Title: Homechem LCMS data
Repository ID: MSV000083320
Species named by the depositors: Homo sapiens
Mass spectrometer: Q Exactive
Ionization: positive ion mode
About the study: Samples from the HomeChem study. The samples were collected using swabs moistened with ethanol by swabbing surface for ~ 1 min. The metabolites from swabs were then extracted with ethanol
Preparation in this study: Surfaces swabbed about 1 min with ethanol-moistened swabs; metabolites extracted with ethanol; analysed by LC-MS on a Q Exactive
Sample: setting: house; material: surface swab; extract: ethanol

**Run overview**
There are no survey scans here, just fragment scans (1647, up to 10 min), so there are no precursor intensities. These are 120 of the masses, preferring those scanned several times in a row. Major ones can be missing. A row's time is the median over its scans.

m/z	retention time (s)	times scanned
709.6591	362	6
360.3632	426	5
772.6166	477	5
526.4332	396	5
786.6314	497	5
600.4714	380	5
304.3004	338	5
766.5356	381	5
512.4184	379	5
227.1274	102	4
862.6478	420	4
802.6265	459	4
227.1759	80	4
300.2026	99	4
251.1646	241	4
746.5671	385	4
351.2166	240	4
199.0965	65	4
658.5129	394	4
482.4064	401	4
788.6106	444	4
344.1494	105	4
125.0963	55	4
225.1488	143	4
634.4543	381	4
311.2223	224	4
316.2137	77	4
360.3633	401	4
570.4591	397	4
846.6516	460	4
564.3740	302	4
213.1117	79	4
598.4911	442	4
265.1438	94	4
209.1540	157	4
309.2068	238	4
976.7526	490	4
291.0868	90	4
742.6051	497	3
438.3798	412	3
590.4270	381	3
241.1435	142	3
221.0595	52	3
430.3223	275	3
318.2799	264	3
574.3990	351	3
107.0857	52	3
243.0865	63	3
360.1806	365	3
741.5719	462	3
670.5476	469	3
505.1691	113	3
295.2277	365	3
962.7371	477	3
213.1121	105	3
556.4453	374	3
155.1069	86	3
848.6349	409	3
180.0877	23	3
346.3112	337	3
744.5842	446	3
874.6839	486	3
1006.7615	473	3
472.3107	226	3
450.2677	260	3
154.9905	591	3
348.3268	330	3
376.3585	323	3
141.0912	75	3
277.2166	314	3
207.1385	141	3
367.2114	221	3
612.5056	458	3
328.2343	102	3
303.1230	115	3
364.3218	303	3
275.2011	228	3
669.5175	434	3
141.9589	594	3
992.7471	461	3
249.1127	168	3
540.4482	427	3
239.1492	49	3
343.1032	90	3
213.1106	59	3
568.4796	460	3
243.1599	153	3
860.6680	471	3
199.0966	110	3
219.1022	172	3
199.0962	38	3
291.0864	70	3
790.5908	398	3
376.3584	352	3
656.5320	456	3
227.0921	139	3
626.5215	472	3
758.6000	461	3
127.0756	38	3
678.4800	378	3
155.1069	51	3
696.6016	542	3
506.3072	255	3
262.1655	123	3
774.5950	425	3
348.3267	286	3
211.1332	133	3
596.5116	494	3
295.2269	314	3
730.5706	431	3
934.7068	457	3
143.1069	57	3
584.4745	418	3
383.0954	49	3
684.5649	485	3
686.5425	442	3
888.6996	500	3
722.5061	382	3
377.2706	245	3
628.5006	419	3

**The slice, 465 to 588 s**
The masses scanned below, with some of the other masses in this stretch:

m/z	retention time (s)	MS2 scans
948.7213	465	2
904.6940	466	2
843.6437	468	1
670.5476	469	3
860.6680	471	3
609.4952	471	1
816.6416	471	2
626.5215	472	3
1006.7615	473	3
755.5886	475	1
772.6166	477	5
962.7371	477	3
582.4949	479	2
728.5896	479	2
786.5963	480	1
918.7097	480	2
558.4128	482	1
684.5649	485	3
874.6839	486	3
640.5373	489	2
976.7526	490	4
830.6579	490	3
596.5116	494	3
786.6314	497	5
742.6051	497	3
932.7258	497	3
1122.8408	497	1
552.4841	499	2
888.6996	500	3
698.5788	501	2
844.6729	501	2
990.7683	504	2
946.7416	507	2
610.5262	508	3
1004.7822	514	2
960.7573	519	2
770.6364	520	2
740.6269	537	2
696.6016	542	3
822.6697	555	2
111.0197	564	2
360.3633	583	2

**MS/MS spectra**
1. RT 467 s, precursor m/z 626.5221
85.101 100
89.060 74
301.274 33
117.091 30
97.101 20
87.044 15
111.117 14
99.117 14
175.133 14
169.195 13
Ion C33H72NO9+, likely [M+NH4]+ of C33H68O9; structure open. Likely class: Organooxygen compounds.
Ranked candidates for C33H68O9 [M+NH4]+:
  CCCCCCCCCCCCOCCOCCOCCOC(C)COC(C)COC(C)COC(C)COC(C)CO (in silico), p=0.08
  CCCCCCCCCCCCOCCOCCOCCOCC(C)OCC(C)OCC(C)OCC(C)OCC(C)O (in silico), p=0.03
  not listed, p=0.89
Peak assignments:
  m/z 85.101 C6H13+
  m/z 87.044 C4H7O2+
  m/z 97.101 C7H13+
  m/z 99.117 C7H15+
  m/z 111.117 C8H15+
  m/z 117.091 C6H13O2+
  m/z 169.195 C12H25+
  m/z 175.133 C9H19O3+
  m/z 301.274 C18H37O3+

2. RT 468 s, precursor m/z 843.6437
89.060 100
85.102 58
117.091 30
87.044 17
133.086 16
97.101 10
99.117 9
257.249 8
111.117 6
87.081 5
Tentatively CCCCCCCCCCCCCCCCCCOCCOCCOCCOCCOCCOCCOCCOCCOCCOCCOCCOCCOCCO or a related isomer (C44H90O14, [M+H]+).
Ranked candidates for C44H90O14 [M+H]+:
  CCCCCCCCCCCCCCCCCCOCCOCCOCCOCCOCCOCCOCCOCCOCCOCCOCCOCCOCCO, p=0.11
  CCCCCCCCCCCCOCCOCCOCCOCCOCCOCCOCCOCCOCCOCCOCCOCCOCCOCCCCCC (in silico), p=0.04
  not listed, p=0.85
Peak assignments:
  m/z 85.102 C6H13+
  m/z 87.044 C4H7O2+
  m/z 87.081 C5H11O+
  m/z 89.060 C4H9O2+
  m/z 97.101 C7H13+
  m/z 99.117 C7H15+
  m/z 111.117 C8H15+
  m/z 117.091 C6H13O2+
  m/z 133.086 C6H13O3+

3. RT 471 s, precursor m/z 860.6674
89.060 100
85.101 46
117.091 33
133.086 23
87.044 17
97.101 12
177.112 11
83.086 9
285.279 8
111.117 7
Comes out with scan 2, and the two masses fit one molecule, C44H90O14, as [M+H]+ there and [M+NH4]+ here. Tentatively CCCCCCCCCCCCCCCCCCOCCOCCOCCOCCOCCOCCOCCOCCOCCOCCOCCOCCOCCO or a related isomer (C44H90O14, [M+NH4]+).
Peak assignments:
  m/z 83.086 C6H11+
  m/z 85.101 C6H13+
  m/z 87.044 C4H7O2+
  m/z 89.060 C4H9O2+
  m/z 97.101 C7H13+
  m/z 111.117 C8H15+
  m/z 117.091 C6H13O2+
  m/z 133.086 C6H13O3+
  m/z 177.112 C8H17O4+
  m/z 285.279 C18H37O2+

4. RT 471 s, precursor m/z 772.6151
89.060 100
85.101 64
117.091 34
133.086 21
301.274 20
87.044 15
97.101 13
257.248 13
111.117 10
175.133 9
Tentatively CCCCCCCCCCCCCCCCCCOCCOCCOCCOCCOCCOCCOCCOCCOCCOCCOCCO or a related isomer (C40H82O12, [M+NH4]+).
Peak assignments:
  m/z 85.101 C6H13+
  m/z 87.044 C4H7O2+
  m/z 89.060 C4H9O2+
  m/z 97.101 C7H13+
  m/z 111.117 C8H15+
  m/z 117.091 C6H13O2+
  m/z 133.086 C6H13O3+
  m/z 175.133 C9H19O3+
  m/z 257.248 C16H33O2+
  m/z 301.274 C18H37O3+

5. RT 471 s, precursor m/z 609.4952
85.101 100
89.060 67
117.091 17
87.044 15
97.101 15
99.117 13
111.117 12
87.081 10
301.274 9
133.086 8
Elutes with scan 1, and the two masses fit one molecule, C33H68O9, as [M+NH4]+ there and [M+H]+ here. Tentatively CCCCCCCCCCCCOCC(C)OCC(C)OCC(C)OCC(C)OCC(C)OCCOCCOCCO or a related isomer (C33H68O9, [M+H]+).
Peak assignments:
  m/z 85.101 C6H13+
  m/z 87.044 C4H7O2+
  m/z 87.081 C5H11O+
  m/z 97.101 C7H13+
  m/z 99.117 C7H15+
  m/z 111.117 C8H15+
  m/z 117.091 C6H13O2+
  m/z 301.274 C18H37O3+

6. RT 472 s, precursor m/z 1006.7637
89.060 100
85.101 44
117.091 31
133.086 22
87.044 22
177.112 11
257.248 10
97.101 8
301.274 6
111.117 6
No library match. No confident formula. Small ions: 133.086 C6H13O3+, 117.091 C6H13O2+, 111.117 C8H15+, 97.101 C7H13+, 89.060 C4H9O2+, 87.044 C4H7O2+, 85.101 C6H13+. Commonly read as 133.086 (polyethylene glycol unit), 89.060 (polyethylene glycol unit), though other structures fit.

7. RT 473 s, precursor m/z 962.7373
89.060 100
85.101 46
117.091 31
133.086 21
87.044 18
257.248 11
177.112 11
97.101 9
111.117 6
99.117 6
Ion C49H104NO16+, likely [M+NH4]+ of C49H100O16; structure open.
Peak assignments:
  m/z 85.101 C6H13+
  m/z 87.044 C4H7O2+
  m/z 89.060 C4H9O2+
  m/z 97.101 C7H13+
  m/z 99.117 C7H15+
  m/z 111.117 C8H15+
  m/z 117.091 C6H13O2+
  m/z 133.086 C6H13O3+
  m/z 177.112 C8H17O4+
  m/z 257.248 C16H33O2+

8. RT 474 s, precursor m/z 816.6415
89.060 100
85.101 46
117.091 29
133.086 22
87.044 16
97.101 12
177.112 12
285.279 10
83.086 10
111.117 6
Tentatively CCCCCCCCCCCCCOCCOCCOCCOCCOCCOCCOCCOCCOCCOCCOCCOCCOCCCCC or a related isomer (C42H86O13, [M+NH4]+).
Peak assignments:
  m/z 83.086 C6H11+
  m/z 85.101 C6H13+
  m/z 87.044 C4H7O2+
  m/z 89.060 C4H9O2+
  m/z 97.101 C7H13+
  m/z 111.117 C8H15+
  m/z 117.091 C6H13O2+
  m/z 133.086 C6H13O3+
  m/z 177.112 C8H17O4+
  m/z 285.279 C18H37O2+

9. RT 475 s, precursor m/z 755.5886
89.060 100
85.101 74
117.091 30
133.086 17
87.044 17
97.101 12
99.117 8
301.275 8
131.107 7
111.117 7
Appears at about the same time as scan 4, and the two masses fit one molecule, C40H82O12, as [M+NH4]+ there and [M+H]+ here. The ion is then C40H83O12+.
Peak assignments:
  m/z 85.101 C6H13+
  m/z 87.044 C4H7O2+
  m/z 89.060 C4H9O2+
  m/z 97.101 C7H13+
  m/z 99.117 C7H15+
  m/z 111.117 C8H15+
  m/z 117.091 C6H13O2+
  m/z 131.107 C7H15O2+
  m/z 133.086 C6H13O3+
  m/z 301.275 C18H37O3+

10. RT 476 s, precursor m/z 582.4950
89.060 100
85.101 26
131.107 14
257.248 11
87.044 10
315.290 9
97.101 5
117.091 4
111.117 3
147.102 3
Tentatively CCCCCCCCCCCCCCOCC(C)OCC(C)OCC(C)OCCOCCOCCOCCO or a related isomer (C31H64O8, [M+NH4]+).
Peak assignments:
  m/z 85.101 C6H13+
  m/z 87.044 C4H7O2+
  m/z 97.101 C7H13+
  m/z 131.107 C7H15O2+
  m/z 257.248 C16H33O2+
  m/z 315.290 C19H39O3+

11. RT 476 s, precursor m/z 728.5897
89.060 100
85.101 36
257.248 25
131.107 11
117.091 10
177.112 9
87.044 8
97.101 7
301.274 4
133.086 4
Tentatively CCCCCCCCCCCCOCC(C)OCC(C)OCC(C)OCC(C)OCC(C)OCC(C)OCCOCCOCCOCCO or a related isomer (C38H78O11, [M+NH4]+).
Peak assignments:
  m/z 85.101 C6H13+
  m/z 87.044 C4H7O2+
  m/z 97.101 C7H13+
  m/z 117.091 C6H13O2+
  m/z 131.107 C7H15O2+
  m/z 257.248 C16H33O2+
  m/z 301.274 C18H37O3+

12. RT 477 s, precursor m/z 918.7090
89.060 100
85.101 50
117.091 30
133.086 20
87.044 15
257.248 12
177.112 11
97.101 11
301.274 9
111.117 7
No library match. No confident formula. Small ions: 133.086 C6H13O3+, 117.091 C6H13O2+, 111.117 C8H15+, 97.101 C7H13+, 89.060 C4H9O2+, 87.044 C4H7O2+, 85.101 C6H13+. Commonly read as 133.086 (polyethylene glycol unit), 89.060 (polyethylene glycol unit), though other structures fit.

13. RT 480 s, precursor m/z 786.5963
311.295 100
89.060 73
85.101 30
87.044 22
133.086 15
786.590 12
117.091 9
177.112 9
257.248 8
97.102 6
Tentatively CCCCCCCCCCCCCCCCCC(=O)OCCOCCOCCOCCOCCOCCOCCOCCOCCOCCOCCO or a related isomer (C40H80O13, [M+NH4]+).
Ranked candidates for C40H80O13 [M+NH4]+:
  CCCCCCCCCCCCCCCCCC(=O)OCCOCCOCCOCCOCCOCCOCCOCCOCCOCCOCCO, p=0.40
  not listed, p=0.60
Peak assignments:
  m/z 85.101 C6H13+
  m/z 87.044 C4H7O2+
  m/z 89.060 C4H9O2+
  m/z 97.102 C7H13+
  m/z 117.091 C6H13O2+
  m/z 133.086 C6H13O3+
  m/z 177.112 C8H17O4+
  m/z 257.248 C16H33O2+
  m/z 311.295 C20H39O2+
  m/z 786.590 C40H84NO13+ (precursor)

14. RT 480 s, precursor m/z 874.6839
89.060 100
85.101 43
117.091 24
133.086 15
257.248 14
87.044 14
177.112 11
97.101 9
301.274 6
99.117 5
Ion C45H96NO14+, likely [M+NH4]+ of C45H92O14; structure open.
Peak assignments:
  m/z 85.101 C6H13+
  m/z 87.044 C4H7O2+
  m/z 89.060 C4H9O2+
  m/z 97.101 C7H13+
  m/z 99.117 C7H15+
  m/z 117.091 C6H13O2+
  m/z 133.086 C6H13O3+
  m/z 177.112 C8H17O4+
  m/z 257.248 C16H33O2+
  m/z 301.274 C18H37O3+

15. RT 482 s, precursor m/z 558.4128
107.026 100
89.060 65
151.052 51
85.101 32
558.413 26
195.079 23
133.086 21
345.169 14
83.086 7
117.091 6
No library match. No confident formula. Small ions: 133.086 C6H13O3+, 117.091 C6H13O2+, 89.060 C4H9O2+, 85.101 C6H13+, 83.086 C6H11+. Commonly read as 133.086 (polyethylene glycol unit), 89.060 (polyethylene glycol unit), though other structures fit.

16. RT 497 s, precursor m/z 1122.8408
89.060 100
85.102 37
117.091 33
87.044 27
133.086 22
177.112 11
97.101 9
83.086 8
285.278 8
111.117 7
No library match. No confident formula. Small ions: 133.086 C6H13O3+, 117.091 C6H13O2+, 111.117 C8H15+, 97.101 C7H13+, 89.060 C4H9O2+, 87.044 C4H7O2+, 85.102 C6H13+, 83.086 C6H11+. Commonly read as 133.086 (polyethylene glycol unit), 89.060 (polyethylene glycol unit), though other structures fit.

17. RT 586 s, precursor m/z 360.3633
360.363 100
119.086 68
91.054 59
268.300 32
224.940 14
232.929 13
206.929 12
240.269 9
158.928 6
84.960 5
The ion is C25H46N+. This scan alone may not settle the call.
Peak assignments:
  m/z 91.054 C7H7+
  m/z 119.086 C9H11+
  m/z 240.269 C16H34N+
  m/z 268.300 C18H38N+
  m/z 360.363 C25H46N+ (precursor)

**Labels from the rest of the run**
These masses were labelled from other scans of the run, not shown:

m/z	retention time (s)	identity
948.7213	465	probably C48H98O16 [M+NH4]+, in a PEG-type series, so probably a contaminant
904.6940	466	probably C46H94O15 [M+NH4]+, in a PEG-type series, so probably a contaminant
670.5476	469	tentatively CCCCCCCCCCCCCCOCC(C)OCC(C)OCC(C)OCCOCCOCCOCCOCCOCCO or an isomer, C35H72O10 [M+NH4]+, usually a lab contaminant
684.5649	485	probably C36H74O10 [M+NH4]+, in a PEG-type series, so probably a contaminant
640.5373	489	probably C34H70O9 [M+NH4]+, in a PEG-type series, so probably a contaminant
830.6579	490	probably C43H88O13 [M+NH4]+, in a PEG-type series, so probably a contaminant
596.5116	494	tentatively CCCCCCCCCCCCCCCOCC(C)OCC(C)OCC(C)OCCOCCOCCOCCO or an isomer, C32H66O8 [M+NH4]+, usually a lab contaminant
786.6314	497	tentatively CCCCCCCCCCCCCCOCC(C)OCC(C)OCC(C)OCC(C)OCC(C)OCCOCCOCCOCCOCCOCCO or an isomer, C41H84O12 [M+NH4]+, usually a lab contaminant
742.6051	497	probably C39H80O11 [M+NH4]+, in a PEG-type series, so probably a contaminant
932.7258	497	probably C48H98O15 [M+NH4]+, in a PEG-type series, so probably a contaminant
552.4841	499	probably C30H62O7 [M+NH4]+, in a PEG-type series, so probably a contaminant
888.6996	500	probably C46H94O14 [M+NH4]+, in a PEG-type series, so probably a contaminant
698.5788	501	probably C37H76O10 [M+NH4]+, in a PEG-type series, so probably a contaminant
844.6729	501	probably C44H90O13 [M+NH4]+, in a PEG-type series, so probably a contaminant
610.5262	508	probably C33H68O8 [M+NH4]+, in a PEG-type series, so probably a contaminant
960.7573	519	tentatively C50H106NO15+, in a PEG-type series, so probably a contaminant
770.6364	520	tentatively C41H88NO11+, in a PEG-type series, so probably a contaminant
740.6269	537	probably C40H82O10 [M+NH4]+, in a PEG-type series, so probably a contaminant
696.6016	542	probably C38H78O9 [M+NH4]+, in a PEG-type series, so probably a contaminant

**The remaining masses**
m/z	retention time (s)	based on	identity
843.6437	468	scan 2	tentatively CCCCCCCCCCCCCCCCCCOCCOCCOCCOCCOCCOCCOCCOCCOCCOCCOCCOCCOCCO or an isomer, C44H90O14 [M+H]+, usually a lab contaminant
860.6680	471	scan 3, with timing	probably [M+NH4]+ of the molecule that gives 843.6437 (C44H90O14), usually a lab contaminant
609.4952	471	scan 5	tentatively CCCCCCCCCCCCOCC(C)OCC(C)OCC(C)OCC(C)OCC(C)OCCOCCOCCO or an isomer, C33H68O9 [M+H]+, usually a lab contaminant
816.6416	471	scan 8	tentatively CCCCCCCCCCCCCOCCOCCOCCOCCOCCOCCOCCOCCOCCOCCOCCOCCOCCCCC or an isomer, C42H86O13 [M+NH4]+, usually a lab contaminant
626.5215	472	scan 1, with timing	probably [M+NH4]+ of the molecule that gives 609.4952 (C33H68O9), usually a lab contaminant
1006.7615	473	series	likely an ethoxylated polymer, in a series with steps of C2H4O
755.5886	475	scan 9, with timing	probably [M+H]+ of the molecule that gives 772.6166 (C40H82O12), usually a lab contaminant
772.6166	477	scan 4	tentatively CCCCCCCCCCCCCCCCCCOCCOCCOCCOCCOCCOCCOCCOCCOCCOCCOCCO or an isomer, C40H82O12 [M+NH4]+, usually a lab contaminant
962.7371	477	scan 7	probably C49H100O16 [M+NH4]+, in a PEG-type series, so probably a contaminant
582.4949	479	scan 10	tentatively CCCCCCCCCCCCCCOCC(C)OCC(C)OCC(C)OCCOCCOCCOCCO or an isomer, C31H64O8 [M+NH4]+, usually a lab contaminant
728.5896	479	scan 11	tentatively CCCCCCCCCCCCOCC(C)OCC(C)OCC(C)OCC(C)OCC(C)OCC(C)OCCOCCOCCOCCO or an isomer, C38H78O11 [M+NH4]+, usually a lab contaminant
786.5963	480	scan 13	tentatively CCCCCCCCCCCCCCCCCC(=O)OCCOCCOCCOCCOCCOCCOCCOCCOCCOCCOCCO or an isomer, C40H80O13 [M+NH4]+, usually a lab contaminant
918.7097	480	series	likely an ethoxylated polymer, in a series with steps of C2H4O
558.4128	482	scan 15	unknown
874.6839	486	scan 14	probably C45H92O14 [M+NH4]+, in a PEG-type series, so probably a contaminant
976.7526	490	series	likely an ethoxylated polymer, in a series with steps of C2H4O
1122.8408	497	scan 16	unknown
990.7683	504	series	likely an ethoxylated polymer, in a series with steps of C2H4O
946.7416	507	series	likely an ethoxylated polymer, in a series with steps of C2H4O
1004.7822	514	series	likely an ethoxylated polymer, in a series with steps of C2H4O
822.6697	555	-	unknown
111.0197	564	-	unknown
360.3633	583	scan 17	probably C25H46N+

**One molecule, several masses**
- At 468 s, 2 masses probably come from one molecule, tentatively CCCCCCCCCCCCCCCCCCOCCOCCOCCOCCOCCOCCOCCOCCOCCOCCOCCOCCOCCO or an isomer (C44H90O14), usually a lab contaminant: 843.6437 [M+H]+ and 860.6680 [M+NH4]+.
- At 471 s, 2 masses probably come from one molecule, tentatively CCCCCCCCCCCCOCC(C)OCC(C)OCC(C)OCC(C)OCC(C)OCCOCCOCCO or an isomer (C33H68O9), usually a lab contaminant: 609.4952 [M+H]+ and 626.5215 [M+NH4]+.
- At 477 s, 2 masses probably come from one molecule, tentatively CCCCCCCCCCCCCCCCCCOCCOCCOCCOCCOCCOCCOCCOCCOCCOCCOCCO or an isomer (C40H82O12), usually a lab contaminant: 772.6166 [M+NH4]+ and 755.5886 [M+H]+.